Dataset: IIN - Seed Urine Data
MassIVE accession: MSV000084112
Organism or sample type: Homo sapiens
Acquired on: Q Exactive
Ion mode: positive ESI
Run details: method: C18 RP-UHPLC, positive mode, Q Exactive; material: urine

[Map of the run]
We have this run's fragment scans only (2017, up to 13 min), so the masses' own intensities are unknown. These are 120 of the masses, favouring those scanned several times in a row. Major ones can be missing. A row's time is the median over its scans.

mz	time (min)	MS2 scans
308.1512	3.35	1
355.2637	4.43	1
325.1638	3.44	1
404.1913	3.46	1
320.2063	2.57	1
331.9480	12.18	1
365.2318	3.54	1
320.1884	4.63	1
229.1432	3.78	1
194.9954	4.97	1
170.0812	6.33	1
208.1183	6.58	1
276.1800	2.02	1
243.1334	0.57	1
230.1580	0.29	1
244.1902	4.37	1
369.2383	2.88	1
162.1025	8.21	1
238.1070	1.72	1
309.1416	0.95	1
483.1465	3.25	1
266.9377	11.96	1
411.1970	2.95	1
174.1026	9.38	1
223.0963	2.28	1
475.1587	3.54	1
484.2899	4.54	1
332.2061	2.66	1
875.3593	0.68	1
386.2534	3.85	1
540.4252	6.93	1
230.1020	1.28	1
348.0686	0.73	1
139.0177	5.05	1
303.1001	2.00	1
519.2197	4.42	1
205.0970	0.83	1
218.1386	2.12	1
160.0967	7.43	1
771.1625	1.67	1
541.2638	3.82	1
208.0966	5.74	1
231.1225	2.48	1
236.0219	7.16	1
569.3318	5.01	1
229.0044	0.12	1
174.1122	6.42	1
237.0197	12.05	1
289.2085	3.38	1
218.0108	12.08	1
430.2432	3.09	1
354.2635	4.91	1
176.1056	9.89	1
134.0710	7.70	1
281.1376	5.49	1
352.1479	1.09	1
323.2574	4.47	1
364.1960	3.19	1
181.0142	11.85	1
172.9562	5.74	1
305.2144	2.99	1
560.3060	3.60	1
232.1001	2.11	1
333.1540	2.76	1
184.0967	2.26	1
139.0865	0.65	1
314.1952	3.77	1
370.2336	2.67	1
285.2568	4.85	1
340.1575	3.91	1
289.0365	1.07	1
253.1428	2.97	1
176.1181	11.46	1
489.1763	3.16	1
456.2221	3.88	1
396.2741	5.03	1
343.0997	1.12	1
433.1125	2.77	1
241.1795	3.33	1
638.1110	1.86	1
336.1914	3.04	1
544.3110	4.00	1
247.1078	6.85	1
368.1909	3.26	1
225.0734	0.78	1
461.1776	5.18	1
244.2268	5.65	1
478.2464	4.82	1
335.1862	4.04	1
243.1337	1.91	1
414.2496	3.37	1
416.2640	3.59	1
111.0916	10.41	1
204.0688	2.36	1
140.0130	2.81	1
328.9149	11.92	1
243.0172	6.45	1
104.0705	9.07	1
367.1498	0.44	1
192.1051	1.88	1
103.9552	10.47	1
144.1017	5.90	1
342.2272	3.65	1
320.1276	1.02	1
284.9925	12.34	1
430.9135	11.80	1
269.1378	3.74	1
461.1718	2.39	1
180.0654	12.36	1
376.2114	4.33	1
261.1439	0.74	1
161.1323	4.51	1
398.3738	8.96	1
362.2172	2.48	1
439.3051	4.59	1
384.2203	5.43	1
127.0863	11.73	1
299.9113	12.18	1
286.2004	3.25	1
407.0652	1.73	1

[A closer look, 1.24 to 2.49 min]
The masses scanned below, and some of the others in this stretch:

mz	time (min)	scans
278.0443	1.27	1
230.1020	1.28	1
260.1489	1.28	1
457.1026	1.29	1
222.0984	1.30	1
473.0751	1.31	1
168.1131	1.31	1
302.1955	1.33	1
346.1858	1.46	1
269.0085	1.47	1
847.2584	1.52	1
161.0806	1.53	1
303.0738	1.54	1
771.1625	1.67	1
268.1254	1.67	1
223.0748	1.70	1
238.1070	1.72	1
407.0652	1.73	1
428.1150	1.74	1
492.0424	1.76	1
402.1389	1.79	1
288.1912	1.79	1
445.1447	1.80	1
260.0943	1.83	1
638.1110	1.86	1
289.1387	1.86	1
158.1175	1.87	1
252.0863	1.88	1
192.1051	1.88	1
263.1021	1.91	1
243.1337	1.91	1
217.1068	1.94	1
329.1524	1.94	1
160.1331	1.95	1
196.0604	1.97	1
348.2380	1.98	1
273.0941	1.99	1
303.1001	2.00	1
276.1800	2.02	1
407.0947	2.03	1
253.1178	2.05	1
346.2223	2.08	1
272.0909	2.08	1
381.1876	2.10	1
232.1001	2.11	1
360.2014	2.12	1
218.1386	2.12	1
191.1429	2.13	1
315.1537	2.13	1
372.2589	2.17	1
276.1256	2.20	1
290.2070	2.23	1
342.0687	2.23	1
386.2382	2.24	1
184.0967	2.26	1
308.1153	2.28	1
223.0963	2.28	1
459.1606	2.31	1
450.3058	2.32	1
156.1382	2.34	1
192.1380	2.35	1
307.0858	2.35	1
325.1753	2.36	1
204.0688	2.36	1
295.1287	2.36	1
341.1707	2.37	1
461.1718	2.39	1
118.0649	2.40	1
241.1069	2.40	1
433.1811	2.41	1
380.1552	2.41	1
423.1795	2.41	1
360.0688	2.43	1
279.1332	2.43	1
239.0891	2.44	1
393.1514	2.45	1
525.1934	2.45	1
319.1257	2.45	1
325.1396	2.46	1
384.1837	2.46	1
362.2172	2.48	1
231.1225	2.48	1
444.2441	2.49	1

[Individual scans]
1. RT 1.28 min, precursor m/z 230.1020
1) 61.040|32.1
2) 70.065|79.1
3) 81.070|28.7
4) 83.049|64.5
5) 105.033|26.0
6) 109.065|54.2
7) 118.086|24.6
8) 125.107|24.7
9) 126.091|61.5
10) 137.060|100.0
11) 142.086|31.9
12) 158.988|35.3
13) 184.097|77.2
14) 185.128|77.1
Ion C10H16NO5+, likely [M+H]+ of C10H15NO5; structure open.
Fragment ions: m/z 70.065 C4H8N+; m/z 81.070 C6H9+; m/z 83.049 C5H7O+; m/z 105.033 C7H5O+; m/z 109.065 C7H9O+; m/z 118.086 C5H12NO2+; m/z 126.091 C7H12NO+; m/z 137.060 C8H9O2+ (loss of C2H7NO3); m/z 142.086 C7H12NO2+ (loss of C3H4O3); m/z 184.097 C9H14NO3+ (loss of CH2O2)

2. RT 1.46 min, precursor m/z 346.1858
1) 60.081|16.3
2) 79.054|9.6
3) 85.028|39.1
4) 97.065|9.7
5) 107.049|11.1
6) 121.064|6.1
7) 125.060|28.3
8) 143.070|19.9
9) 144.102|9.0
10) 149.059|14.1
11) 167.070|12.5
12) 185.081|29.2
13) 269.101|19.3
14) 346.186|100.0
Ion C16H28NO7+, likely [M+H]+ of C16H27NO7; structure open. Class: Fatty Acyls.
Fragment ions: m/z 60.081 C3H10N+; m/z 79.054 C6H7+; m/z 85.028 C4H5O2+; m/z 97.065 C6H9O+; m/z 107.049 C7H7O+; m/z 121.064 C8H9O+; m/z 125.060 C7H9O2+; m/z 143.070 C7H11O3+; m/z 144.102 C7H14NO2+; m/z 149.059 C9H9O2+; m/z 167.070 C9H11O3+; m/z 185.081 C9H13O4+; m/z 269.101 C13H17O6+; m/z 346.186 C16H28NO7+ precursor

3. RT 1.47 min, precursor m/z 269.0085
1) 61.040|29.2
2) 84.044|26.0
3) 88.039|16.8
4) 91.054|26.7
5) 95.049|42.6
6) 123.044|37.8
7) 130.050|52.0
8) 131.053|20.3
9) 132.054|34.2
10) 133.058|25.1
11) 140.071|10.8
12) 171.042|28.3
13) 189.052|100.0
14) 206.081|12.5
Ion C9H10NaO6S+, likely [M+Na]+ of C9H10O6S; structure open.
Fragment ions: m/z 91.054 C7H7+; m/z 95.049 C6H7O+; m/z 123.044 C7H7O2+; m/z 171.042 C9H8NaO2+ (loss of H2O4S); m/z 189.052 C9H10NaO3+ (loss of SO3)

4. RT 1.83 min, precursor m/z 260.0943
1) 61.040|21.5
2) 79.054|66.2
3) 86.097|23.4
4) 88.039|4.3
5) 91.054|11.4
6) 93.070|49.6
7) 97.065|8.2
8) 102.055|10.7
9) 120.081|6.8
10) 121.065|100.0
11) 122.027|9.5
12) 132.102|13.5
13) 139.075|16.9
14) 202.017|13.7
Ion C11H18NO4S+, likely [M+H]+ of C11H17NO4S; structure open.
Fragment ions: m/z 79.054 C6H7+; m/z 86.097 C5H12N+; m/z 88.039 C3H6NO2+; m/z 91.054 C7H7+; m/z 93.070 C7H9+; m/z 97.065 C6H9O+; m/z 102.055 C4H8NO2+; m/z 120.081 C8H10N+; m/z 121.065 C8H9O+; m/z 122.027 C3H8NO2S+; m/z 132.102 C6H14NO2+; m/z 139.075 C8H11O2+; m/z 202.017 C7H8NO4S+ (loss of C4H10)

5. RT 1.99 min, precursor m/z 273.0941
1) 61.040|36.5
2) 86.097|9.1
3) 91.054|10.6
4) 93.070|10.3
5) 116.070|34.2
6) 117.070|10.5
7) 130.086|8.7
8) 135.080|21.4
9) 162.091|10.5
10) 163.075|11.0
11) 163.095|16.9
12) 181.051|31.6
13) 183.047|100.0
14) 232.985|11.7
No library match. Formula: undetermined. By mass alone: 130.086 C6H12NO2+, 117.070 C9H9+, 116.070 C5H10NO2+, 93.070 C7H9+, 91.054 C7H7+, 86.097 C5H12N+.

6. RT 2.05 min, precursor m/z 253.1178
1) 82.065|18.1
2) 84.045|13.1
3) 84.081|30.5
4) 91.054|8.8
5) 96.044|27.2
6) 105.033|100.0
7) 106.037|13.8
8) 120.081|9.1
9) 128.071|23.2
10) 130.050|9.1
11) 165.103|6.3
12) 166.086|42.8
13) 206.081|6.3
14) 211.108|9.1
Ion C12H17N2O4+, likely [M+H]+ of C12H16N2O4; structure open.
Fragment ions: m/z 82.065 C5H8N+; m/z 84.045 C4H6NO+; m/z 84.081 C5H10N+; m/z 91.054 C7H7+; m/z 96.044 C5H6NO+; m/z 105.033 C7H5O+; m/z 120.081 C8H10N+; m/z 128.071 C6H10NO2+; m/z 130.050 C5H8NO3+; m/z 165.103 C9H13N2O+ (loss of C3H4O3); m/z 166.086 C9H12NO2+ (loss of C3H5NO2); m/z 206.081 C11H12NO3+ (loss of CH5NO); m/z 211.108 C10H15N2O3+ (loss of C2H2O)

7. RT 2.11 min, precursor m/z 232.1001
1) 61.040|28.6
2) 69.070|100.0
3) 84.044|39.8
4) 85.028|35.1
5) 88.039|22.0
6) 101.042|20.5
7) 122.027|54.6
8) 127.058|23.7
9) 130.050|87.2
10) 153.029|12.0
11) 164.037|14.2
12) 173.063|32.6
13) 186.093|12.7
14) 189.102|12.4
Ion C10H18NO3S+, likely [M+H]+ of C10H17NO3S; structure open.
Fragment ions: m/z 69.070 C5H9+; m/z 84.044 C4H6NO+; m/z 85.028 C4H5O2+; m/z 88.039 C3H6NO2+; m/z 101.042 C5H9S+; m/z 122.027 C3H8NO2S+; m/z 127.058 C7H11S+; m/z 130.050 C5H8NO3+; m/z 164.037 C5H10NO3S+ (loss of C5H8); m/z 173.063 C8H13O2S+ (loss of C2H5NO)

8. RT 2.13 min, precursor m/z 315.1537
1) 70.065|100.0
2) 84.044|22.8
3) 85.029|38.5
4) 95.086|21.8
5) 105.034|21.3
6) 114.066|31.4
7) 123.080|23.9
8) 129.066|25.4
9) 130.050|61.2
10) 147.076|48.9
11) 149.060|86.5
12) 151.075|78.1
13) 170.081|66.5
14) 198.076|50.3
Best ion formula, uncertain: C14H23N2O6+. A better scan would help confirm this.
Fragment ions: m/z 70.065 C4H8N+; m/z 84.044 C4H6NO+; m/z 85.029 C4H5O2+; m/z 95.086 C7H11+; m/z 105.034 C7H5O+; m/z 123.080 C8H11O+; m/z 129.066 C5H9N2O2+; m/z 130.050 C5H8NO3+; m/z 147.076 C5H11N2O3+; m/z 149.060 C9H9O2+; m/z 151.075 C9H11O2+; m/z 170.081 C8H12NO3+; m/z 198.076 C9H12NO4+

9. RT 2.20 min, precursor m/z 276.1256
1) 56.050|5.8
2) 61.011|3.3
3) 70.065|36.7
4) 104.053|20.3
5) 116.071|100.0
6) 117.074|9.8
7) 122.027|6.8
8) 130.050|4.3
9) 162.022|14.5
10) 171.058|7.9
Best ion formula, uncertain: C12H22NO4S+.
Fragment ions: m/z 56.050 C3H6N+; m/z 70.065 C4H8N+; m/z 104.053 C4H10NS+; m/z 116.071 C5H10NO2+; m/z 122.027 C3H8NO2S+; m/z 130.050 C5H8NO3+; m/z 162.022 C5H8NO3S+

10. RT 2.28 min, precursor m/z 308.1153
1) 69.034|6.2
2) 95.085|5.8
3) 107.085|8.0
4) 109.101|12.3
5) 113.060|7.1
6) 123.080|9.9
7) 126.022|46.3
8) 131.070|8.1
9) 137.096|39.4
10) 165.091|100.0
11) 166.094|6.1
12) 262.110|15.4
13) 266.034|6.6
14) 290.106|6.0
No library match. Candidate ion formulas, none certain: C12H22NO6S+ 0.79; C15H19ClN3O2+ 0.21. If right, neutral C12H21NO6S, [M+H]+. Under C12H22NO6S+: assigned product ions: 290.106 C12H20NO5S+, 262.110 C11H20NO4S+, 165.091 C10H13O2+, 137.096 C9H13O+, 131.070 C6H11O3+, 126.022 C2H8NO3S+, 123.080 C8H11O+, 113.060 C6H9O2+, 109.101 C8H13+, 107.085 C8H11+, 95.085 C7H11+, 69.034 C4H5O+. Mass differences fit CH2O2 to 262.110.

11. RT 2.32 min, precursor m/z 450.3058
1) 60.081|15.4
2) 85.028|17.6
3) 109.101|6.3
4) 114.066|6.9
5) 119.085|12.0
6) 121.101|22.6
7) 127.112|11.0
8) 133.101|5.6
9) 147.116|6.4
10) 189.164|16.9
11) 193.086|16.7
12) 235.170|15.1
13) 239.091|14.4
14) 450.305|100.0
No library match. Candidate ion formulas, none certain: C22H44NO8+ 0.74. Under C22H44NO8+: fragment formulas: 239.091 C12H15O5+, 235.170 C15H23O2+, 193.086 C11H13O3+, 189.164 C14H21+, 147.116 C11H15+, 133.101 C10H13+, 127.112 C8H15O+, 121.101 C9H13+, 119.085 C9H11+, 109.101 C8H13+, 85.028 C4H5O2+.

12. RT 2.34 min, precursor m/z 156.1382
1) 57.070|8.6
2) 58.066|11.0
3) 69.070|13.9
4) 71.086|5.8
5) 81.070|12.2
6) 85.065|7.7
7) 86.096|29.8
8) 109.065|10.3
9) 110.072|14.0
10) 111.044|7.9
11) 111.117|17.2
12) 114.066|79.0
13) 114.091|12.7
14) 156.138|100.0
Ion formula C9H18NO+; adduct and structure open.
Fragment ions: m/z 57.070 C4H9+ (loss of C5H9NO); m/z 58.066 C3H8N+ (loss of C6H10O); m/z 69.070 C5H9+ (loss of C4H9NO); m/z 71.086 C5H11+ (loss of C4H7NO); m/z 81.070 C6H9+ (loss of C3H9NO); m/z 85.065 C5H9O+ (loss of C4H9N); m/z 86.096 C5H12N+ (loss of C4H6O); m/z 111.117 C8H15+ (loss of CH3NO); m/z 114.091 C6H12NO+ (loss of C3H6); m/z 156.138 C9H18NO+ precursor

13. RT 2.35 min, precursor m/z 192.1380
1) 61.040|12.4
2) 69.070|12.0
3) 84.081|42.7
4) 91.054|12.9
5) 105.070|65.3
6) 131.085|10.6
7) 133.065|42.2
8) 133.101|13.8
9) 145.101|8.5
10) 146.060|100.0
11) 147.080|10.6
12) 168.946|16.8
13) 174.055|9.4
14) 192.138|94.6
Ion formula C12H18NO+; adduct and structure open.
Fragment ions: m/z 69.070 C5H9+; m/z 84.081 C5H10N+; m/z 91.054 C7H7+; m/z 105.070 C8H9+ (loss of C4H9NO); m/z 131.085 C10H11+ (loss of C2H7NO); m/z 133.065 C9H9O+ (loss of C3H9N); m/z 133.101 C10H13+ (loss of C2H5NO); m/z 145.101 C11H13+ (loss of CH5NO); m/z 147.080 C10H11O+ (loss of C2H7N); m/z 192.138 C12H18NO+ precursor

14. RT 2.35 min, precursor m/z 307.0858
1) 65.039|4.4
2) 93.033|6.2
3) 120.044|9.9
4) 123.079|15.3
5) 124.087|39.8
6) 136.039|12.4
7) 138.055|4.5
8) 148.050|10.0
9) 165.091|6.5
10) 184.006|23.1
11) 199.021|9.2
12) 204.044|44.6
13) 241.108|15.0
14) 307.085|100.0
Likely Cc1cc(C)nc(NS(=O)(=O)c2ccc(NC=O)cc2)n1 (C13H14N4O3S, [M+H]+).
Fragment ions: m/z 65.039 C5H5+; m/z 93.033 C6H5O+; m/z 120.044 C7H6NO+; m/z 123.079 C6H9N3+•; m/z 124.087 C6H10N3+; m/z 136.039 C7H6NO2+; m/z 138.055 C7H8NO2+; m/z 148.050 C7H6N3O+; m/z 165.091 C10H13O2+; m/z 184.006 C7H6NO3S+; m/z 204.044 C6H10N3O3S+; m/z 241.108 C13H13N4O+ (loss of H2O2S); m/z 307.085 C13H15N4O3S+ precursor
Possible structures for C13H14N4O3S [M+H]+ (probability): Cc1cc(C)nc(NS(=O)(=O)c2ccc(NC=O)cc2)n1, p=0.72; none of these, p=0.28

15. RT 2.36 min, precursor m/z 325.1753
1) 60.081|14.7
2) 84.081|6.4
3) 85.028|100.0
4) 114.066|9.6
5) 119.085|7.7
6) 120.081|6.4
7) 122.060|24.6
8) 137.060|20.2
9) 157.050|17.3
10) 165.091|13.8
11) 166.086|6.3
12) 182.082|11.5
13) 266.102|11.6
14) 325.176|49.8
Ion C16H25N2O5+, likely [M+H]+ of C16H24N2O5; structure open.
Fragment ions: m/z 60.081 C3H10N+; m/z 84.081 C5H10N+; m/z 85.028 C4H5O2+; m/z 119.085 C9H11+; m/z 120.081 C8H10N+; m/z 122.060 C7H8NO+; m/z 137.060 C8H9O2+; m/z 157.050 C7H9O4+; m/z 165.091 C10H13O2+; m/z 166.086 C9H12NO2+; m/z 182.082 C9H12NO3+; m/z 266.102 C13H16NO5+ (loss of C3H9N); m/z 325.176 C16H25N2O5+ precursor

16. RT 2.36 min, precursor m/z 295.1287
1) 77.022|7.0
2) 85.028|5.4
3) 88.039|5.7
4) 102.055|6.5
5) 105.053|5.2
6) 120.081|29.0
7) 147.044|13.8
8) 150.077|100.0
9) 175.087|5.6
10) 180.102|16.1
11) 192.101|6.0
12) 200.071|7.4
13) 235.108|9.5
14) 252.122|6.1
Best ion formula, uncertain: C14H19N2O5+.

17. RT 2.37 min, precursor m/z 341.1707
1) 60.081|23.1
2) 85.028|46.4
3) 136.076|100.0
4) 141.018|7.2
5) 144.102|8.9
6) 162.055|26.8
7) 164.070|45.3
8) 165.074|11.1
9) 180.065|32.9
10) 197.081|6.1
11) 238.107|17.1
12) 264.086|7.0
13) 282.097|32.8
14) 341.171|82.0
Best ion formula, uncertain: C16H25N2O6+.
Fragment ions: m/z 60.081 C3H10N+; m/z 85.028 C4H5O2+; m/z 136.076 C8H10NO+; m/z 141.018 C6H5O4+; m/z 144.102 C7H14NO2+; m/z 162.055 C9H8NO2+; m/z 164.070 C9H10NO2+; m/z 180.065 C9H10NO3+; m/z 197.081 C10H13O4+; m/z 238.107 C12H16NO4+; m/z 264.086 C13H14NO5+; m/z 282.097 C13H16NO6+ (loss of C3H9N); m/z 341.171 C16H25N2O6+ precursor

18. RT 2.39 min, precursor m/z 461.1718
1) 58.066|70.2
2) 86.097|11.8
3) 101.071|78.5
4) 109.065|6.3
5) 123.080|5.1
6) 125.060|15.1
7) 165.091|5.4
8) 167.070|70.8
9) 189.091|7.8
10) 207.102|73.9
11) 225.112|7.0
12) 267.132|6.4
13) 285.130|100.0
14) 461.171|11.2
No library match. Formula: undetermined. By mass alone: 125.060 C7H9O2+, 123.080 C8H11O+, 109.065 C7H9O+, 101.071 C4H9N2O+, 86.097 C5H12N+, 58.066 C3H8N+.

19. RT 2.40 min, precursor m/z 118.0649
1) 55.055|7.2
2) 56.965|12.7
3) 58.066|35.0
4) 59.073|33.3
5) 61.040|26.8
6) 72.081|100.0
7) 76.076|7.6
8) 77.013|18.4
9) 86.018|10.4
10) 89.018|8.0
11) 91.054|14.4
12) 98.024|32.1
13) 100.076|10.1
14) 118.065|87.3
Best ion formula, uncertain: C8H8N+.

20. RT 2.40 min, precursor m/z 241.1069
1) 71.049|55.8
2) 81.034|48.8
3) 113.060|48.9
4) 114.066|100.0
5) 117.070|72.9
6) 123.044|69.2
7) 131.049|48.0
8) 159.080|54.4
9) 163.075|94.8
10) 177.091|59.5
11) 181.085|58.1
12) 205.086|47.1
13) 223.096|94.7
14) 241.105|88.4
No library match. Formula: undetermined. Mass differences fit H2O to 223.096, 2 H2O to 205.086, C2H4O2 to 181.085, CH2O2 + H2O to 177.091. By mass alone: 123.044 C7H7O2+, 117.070 C9H9+, 114.066 C4H8N3O+, 113.060 C6H9O2+, 81.034 C5H5O+, 71.049 C4H7O+.

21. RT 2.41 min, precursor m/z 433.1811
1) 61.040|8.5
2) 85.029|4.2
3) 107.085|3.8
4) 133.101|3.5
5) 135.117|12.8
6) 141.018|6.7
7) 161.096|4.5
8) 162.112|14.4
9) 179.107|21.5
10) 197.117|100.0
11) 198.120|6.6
Ion C18H29N2O10+, likely [M+H]+ of C18H28N2O10; structure open. A better scan would help confirm this.
Fragment ions: m/z 85.029 C4H5O2+; m/z 135.117 C10H15+; m/z 141.018 C6H5O4+; m/z 161.096 C11H13O+; m/z 162.112 C7H16NO3+; m/z 179.107 C11H15O2+; m/z 197.117 C11H17O3+

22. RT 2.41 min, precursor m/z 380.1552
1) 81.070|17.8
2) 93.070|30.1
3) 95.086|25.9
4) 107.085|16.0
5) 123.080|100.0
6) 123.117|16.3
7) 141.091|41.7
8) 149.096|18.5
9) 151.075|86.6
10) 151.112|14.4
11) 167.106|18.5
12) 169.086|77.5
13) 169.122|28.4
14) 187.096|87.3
Ion C15H26NO10+, likely [M+NH4]+ of C15H22O10; structure open.
Fragment ions: m/z 81.070 C6H9+; m/z 93.070 C7H9+; m/z 95.086 C7H11+; m/z 107.085 C8H11+; m/z 123.080 C8H11O+; m/z 123.117 C9H15+; m/z 141.091 C8H13O2+; m/z 149.096 C10H13O+; m/z 151.075 C9H11O2+; m/z 151.112 C10H15O+; m/z 167.106 C10H15O2+; m/z 169.086 C9H13O3+; m/z 169.122 C10H17O2+; m/z 187.096 C9H15O4+

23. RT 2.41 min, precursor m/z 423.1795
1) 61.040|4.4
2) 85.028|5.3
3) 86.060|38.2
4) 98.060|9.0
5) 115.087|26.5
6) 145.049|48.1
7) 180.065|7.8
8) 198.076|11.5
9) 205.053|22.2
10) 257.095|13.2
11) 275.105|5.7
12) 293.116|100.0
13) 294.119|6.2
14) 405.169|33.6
[M+H]+ of C17H30N2O8S; best candidate, uncertain: CC(C)(CO)C(O)C(=O)NCCC(=O)NCCSC(=O)CC(O)CCC(=O)O.
Fragment ions: m/z 85.028 C4H5O2+; m/z 86.060 C4H8NO+; m/z 98.060 C5H8NO+; m/z 115.087 C5H11N2O+; m/z 145.049 C6H9O4+; m/z 180.065 C9H10NO3+; m/z 198.076 C9H12NO4+; m/z 205.053 C8H13O4S+; m/z 257.095 C11H17N2O3S+; m/z 275.105 C11H19N2O4S+; m/z 293.116 C11H21N2O5S+; m/z 405.169 C17H29N2O7S+ (loss of H2O)
Possible structures for C17H30N2O8S [M+H]+ (probability): CC(C)(CO)C(O)C(=O)NCCC(=O)NCCSC(=O)CC(O)CCC(=O)O, p=0.66; none of these, p=0.34

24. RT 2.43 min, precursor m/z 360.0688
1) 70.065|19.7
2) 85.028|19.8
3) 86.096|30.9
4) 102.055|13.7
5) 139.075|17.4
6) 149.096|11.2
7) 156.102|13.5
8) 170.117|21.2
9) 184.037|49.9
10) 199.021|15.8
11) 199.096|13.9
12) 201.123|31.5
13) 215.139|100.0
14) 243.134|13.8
Ion C15H15NNaO8+, likely [M+Na]+ of C15H15NO8; structure open.

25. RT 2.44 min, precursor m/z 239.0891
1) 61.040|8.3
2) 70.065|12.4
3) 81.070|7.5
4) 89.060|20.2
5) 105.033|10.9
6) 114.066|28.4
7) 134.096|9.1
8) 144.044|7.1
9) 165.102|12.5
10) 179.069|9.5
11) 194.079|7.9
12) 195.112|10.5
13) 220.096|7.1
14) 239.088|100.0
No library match. Formula: undetermined. Mass differences fit C2H4O2 to 179.069. By mass alone: 165.102 C9H13N2O+, 134.096 C9H12N+, 114.066 C4H8N3O+, 89.060 C4H9O2+, 81.070 C6H9+, 70.065 C4H8N+. Often a marker: 89.060 (polyethylene glycol unit), 70.065 (proline immonium); isomers are possible.

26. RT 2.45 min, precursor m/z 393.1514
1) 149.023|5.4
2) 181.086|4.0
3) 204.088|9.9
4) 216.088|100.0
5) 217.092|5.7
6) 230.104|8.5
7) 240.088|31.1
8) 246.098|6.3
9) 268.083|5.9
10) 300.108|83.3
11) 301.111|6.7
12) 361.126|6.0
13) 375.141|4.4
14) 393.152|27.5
[M+H]+ of C16H20N6O6; best candidate, uncertain: COC(=O)NC(C(=O)OC)C(O)Cc1c(C)nc2n(C)c3nc[nH]c3c(=O)n12.
Fragment ions: m/z 149.023 C8H5O3+; m/z 181.086 C10H13O3+; m/z 204.088 C9H10N5O+; m/z 216.088 C10H10N5O+; m/z 230.104 C11H12N5O+; m/z 240.088 C12H10N5O+; m/z 300.108 C14H14N5O3+ (loss of C2H7NO3); m/z 361.126 C15H17N6O5+ (loss of CH4O); m/z 375.141 C16H19N6O5+ (loss of H2O); m/z 393.152 C16H21N6O6+ precursor
Possible structures for C16H20N6O6 [M+H]+ (probability): COC(=O)NC(C(=O)OC)C(O)Cc1c(C)nc2n(C)c3nc[nH]c3c(=O)n12, p=0.67; COC(=O)NC(CC(O)c1c(C)nc2n(C)c3nc[nH]c3c(=O)n12)C(=O)OC (in silico), p=0.03; none of these, p=0.30

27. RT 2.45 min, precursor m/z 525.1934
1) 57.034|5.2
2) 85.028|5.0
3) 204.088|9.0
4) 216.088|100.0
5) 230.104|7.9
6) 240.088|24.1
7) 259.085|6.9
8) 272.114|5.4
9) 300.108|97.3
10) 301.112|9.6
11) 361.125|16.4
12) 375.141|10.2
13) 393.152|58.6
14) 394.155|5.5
[M+H]+ of C21H28N6O10; best candidate, uncertain: COC(=O)NC(C(=O)OC)C(O)Cc1c(C)nc2n(C)c3c(ncn3C3OC(CO)C(O)C3O)c(=O)n12. Class: Purine nucleosides.
Fragment ions: m/z 57.034 C3H5O+; m/z 85.028 C4H5O2+; m/z 204.088 C9H10N5O+; m/z 216.088 C10H10N5O+; m/z 230.104 C11H12N5O+; m/z 240.088 C12H10N5O+; m/z 393.152 C16H21N6O6+
Possible structures for C21H28N6O10 [M+H]+ (probability): COC(=O)NC(C(=O)OC)C(O)Cc1c(C)nc2n(C)c3c(ncn3C3OC(CO)C(O)C3O)c(=O)n12, p=0.59; none of these, p=0.41

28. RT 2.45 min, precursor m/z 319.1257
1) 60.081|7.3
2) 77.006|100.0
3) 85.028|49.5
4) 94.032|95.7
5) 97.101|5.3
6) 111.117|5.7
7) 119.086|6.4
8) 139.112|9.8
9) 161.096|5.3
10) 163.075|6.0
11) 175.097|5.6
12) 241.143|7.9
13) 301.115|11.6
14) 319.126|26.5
Ion formula C14H20N2NaO5+; adduct and structure open. A better scan would help confirm this. Some main peaks are unassigned, so the spectrum may be mixed.

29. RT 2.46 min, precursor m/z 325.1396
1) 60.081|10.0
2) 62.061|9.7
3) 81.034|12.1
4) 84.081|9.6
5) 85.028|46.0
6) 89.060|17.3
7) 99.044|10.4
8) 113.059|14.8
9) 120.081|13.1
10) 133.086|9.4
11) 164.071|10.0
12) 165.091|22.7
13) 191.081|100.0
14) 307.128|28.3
Ion C15H21N2O6+, likely [M+H]+ of C15H20N2O6; structure open.
Fragment ions: m/z 60.081 C3H10N+; m/z 62.061 C2H8NO+; m/z 81.034 C5H5O+; m/z 84.081 C5H10N+; m/z 85.028 C4H5O2+; m/z 89.060 C4H9O2+; m/z 99.044 C5H7O2+; m/z 113.059 C6H9O2+; m/z 120.081 C8H10N+; m/z 133.086 C6H13O3+; m/z 164.071 C9H10NO2+; m/z 165.091 C10H13O2+; m/z 191.081 C10H11N2O2+; m/z 307.128 C15H19N2O5+ (loss of H2O)
Possible structures for C15H20N2O6 [M+H]+ (probability): Quinoxalinedione + 2Methyl +, Cc1cc2[nH]c(=O)c(=O)n(CC(O)C(O)C(O)CO)c2cc1C, p=0.32; Cc1cc2[nH]c(=O)c(=O)n(C(O)C(O)C(O)CCO)c2cc1C (in silico), p=0.03; none of these, p=0.65

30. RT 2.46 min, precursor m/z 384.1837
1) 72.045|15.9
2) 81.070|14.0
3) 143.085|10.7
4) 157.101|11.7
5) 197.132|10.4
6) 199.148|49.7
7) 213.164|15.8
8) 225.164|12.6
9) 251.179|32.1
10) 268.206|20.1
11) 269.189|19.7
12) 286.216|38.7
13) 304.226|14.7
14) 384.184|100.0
Ion C19H30NO5S+, likely [M+H]+ of C19H29NO5S; structure open. Class: Steroids and steroid derivatives.
Fragment ions: m/z 72.045 C3H6NO+; m/z 81.070 C6H9+; m/z 143.085 C11H11+; m/z 157.101 C12H13+; m/z 197.132 C15H17+; m/z 199.148 C15H19+; m/z 213.164 C16H21+; m/z 225.164 C17H21+; m/z 286.216 C19H28NO+ (loss of H2O4S); m/z 304.226 C19H30NO2+ (loss of SO3); m/z 384.184 C19H30NO5S+ precursor

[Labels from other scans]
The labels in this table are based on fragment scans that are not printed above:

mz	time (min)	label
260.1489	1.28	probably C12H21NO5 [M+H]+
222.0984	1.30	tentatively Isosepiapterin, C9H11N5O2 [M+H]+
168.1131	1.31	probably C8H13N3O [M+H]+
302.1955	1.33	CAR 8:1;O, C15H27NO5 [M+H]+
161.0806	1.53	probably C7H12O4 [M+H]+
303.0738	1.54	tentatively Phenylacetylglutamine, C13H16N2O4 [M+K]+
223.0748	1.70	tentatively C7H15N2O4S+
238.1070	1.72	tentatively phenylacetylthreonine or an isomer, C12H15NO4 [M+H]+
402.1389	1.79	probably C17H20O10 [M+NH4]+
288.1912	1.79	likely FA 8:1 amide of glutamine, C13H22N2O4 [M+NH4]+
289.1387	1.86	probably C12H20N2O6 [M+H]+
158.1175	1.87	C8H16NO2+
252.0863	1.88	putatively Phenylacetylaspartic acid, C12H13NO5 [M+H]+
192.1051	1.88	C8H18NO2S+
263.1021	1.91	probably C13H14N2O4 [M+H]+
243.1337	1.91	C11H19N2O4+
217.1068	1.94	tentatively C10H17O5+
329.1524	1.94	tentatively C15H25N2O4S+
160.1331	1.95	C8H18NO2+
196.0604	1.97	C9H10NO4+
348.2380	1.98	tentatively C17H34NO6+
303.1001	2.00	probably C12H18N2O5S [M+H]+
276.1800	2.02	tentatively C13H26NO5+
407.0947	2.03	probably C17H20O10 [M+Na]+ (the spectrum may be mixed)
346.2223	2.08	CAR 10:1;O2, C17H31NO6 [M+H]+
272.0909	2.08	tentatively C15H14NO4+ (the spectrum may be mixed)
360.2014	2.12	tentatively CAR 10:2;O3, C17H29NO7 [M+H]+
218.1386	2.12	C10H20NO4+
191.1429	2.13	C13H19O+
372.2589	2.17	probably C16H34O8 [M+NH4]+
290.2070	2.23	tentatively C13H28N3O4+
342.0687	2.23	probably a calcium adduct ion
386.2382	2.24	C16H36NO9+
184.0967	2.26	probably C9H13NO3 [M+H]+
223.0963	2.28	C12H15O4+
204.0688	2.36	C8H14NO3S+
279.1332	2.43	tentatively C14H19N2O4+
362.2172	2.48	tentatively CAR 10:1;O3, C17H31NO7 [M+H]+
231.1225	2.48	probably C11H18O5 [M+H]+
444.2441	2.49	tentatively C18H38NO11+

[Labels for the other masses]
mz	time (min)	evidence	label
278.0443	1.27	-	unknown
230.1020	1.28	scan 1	probably C10H15NO5 [M+H]+
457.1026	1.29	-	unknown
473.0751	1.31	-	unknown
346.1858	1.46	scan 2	probably C16H27NO7 [M+H]+
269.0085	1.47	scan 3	probably C9H10O6S [M+Na]+
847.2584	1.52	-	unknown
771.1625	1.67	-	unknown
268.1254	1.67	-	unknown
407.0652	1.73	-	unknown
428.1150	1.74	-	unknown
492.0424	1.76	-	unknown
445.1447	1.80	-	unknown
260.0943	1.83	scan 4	probably C11H17NO4S [M+H]+
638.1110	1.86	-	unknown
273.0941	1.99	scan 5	unknown
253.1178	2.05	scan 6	probably C12H16N2O4 [M+H]+
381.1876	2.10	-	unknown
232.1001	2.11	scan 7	probably C10H17NO3S [M+H]+
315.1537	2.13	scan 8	tentatively C14H23N2O6+
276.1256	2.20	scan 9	tentatively C12H22NO4S+
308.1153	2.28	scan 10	unknown
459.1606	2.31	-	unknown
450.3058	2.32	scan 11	unknown
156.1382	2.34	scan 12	C9H18NO+
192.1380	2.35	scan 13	C12H18NO+
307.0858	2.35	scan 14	likely Cc1cc(C)nc(NS(=O)(=O)c2ccc(NC=O)cc2)n1, C13H14N4O3S [M+H]+
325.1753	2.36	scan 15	probably C16H24N2O5 [M+H]+
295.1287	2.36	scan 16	tentatively C14H19N2O5+
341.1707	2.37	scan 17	tentatively C16H25N2O6+
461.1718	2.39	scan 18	unknown
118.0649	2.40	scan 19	tentatively C8H8N+
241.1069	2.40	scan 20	unknown
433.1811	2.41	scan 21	probably C18H28N2O10 [M+H]+
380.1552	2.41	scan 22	probably C15H22O10 [M+NH4]+
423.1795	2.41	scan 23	tentatively CC(C)(CO)C(O)C(=O)NCCC(=O)NCCSC(=O)CC(O)CCC(=O)O, C17H30N2O8S [M+H]+
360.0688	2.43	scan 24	probably C15H15NO8 [M+Na]+
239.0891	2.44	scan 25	unknown
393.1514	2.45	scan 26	tentatively COC(=O)NC(C(=O)OC)C(O)Cc1c(C)nc2n(C)c3nc[nH]c3c(=O)n12, C16H20N6O6 [M+H]+
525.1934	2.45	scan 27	tentatively COC(=O)NC(C(=O)OC)C(O)Cc1c(C)nc2n(C)c3c(ncn3C3OC(CO)C(O)C3O)c(=O)n12, C21H28N6O10 [M+H]+
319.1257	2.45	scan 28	probably C14H20N2NaO5+ (the spectrum may be mixed)
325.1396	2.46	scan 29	probably C15H20N2O6 [M+H]+
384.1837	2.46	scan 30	probably C19H29NO5S [M+H]+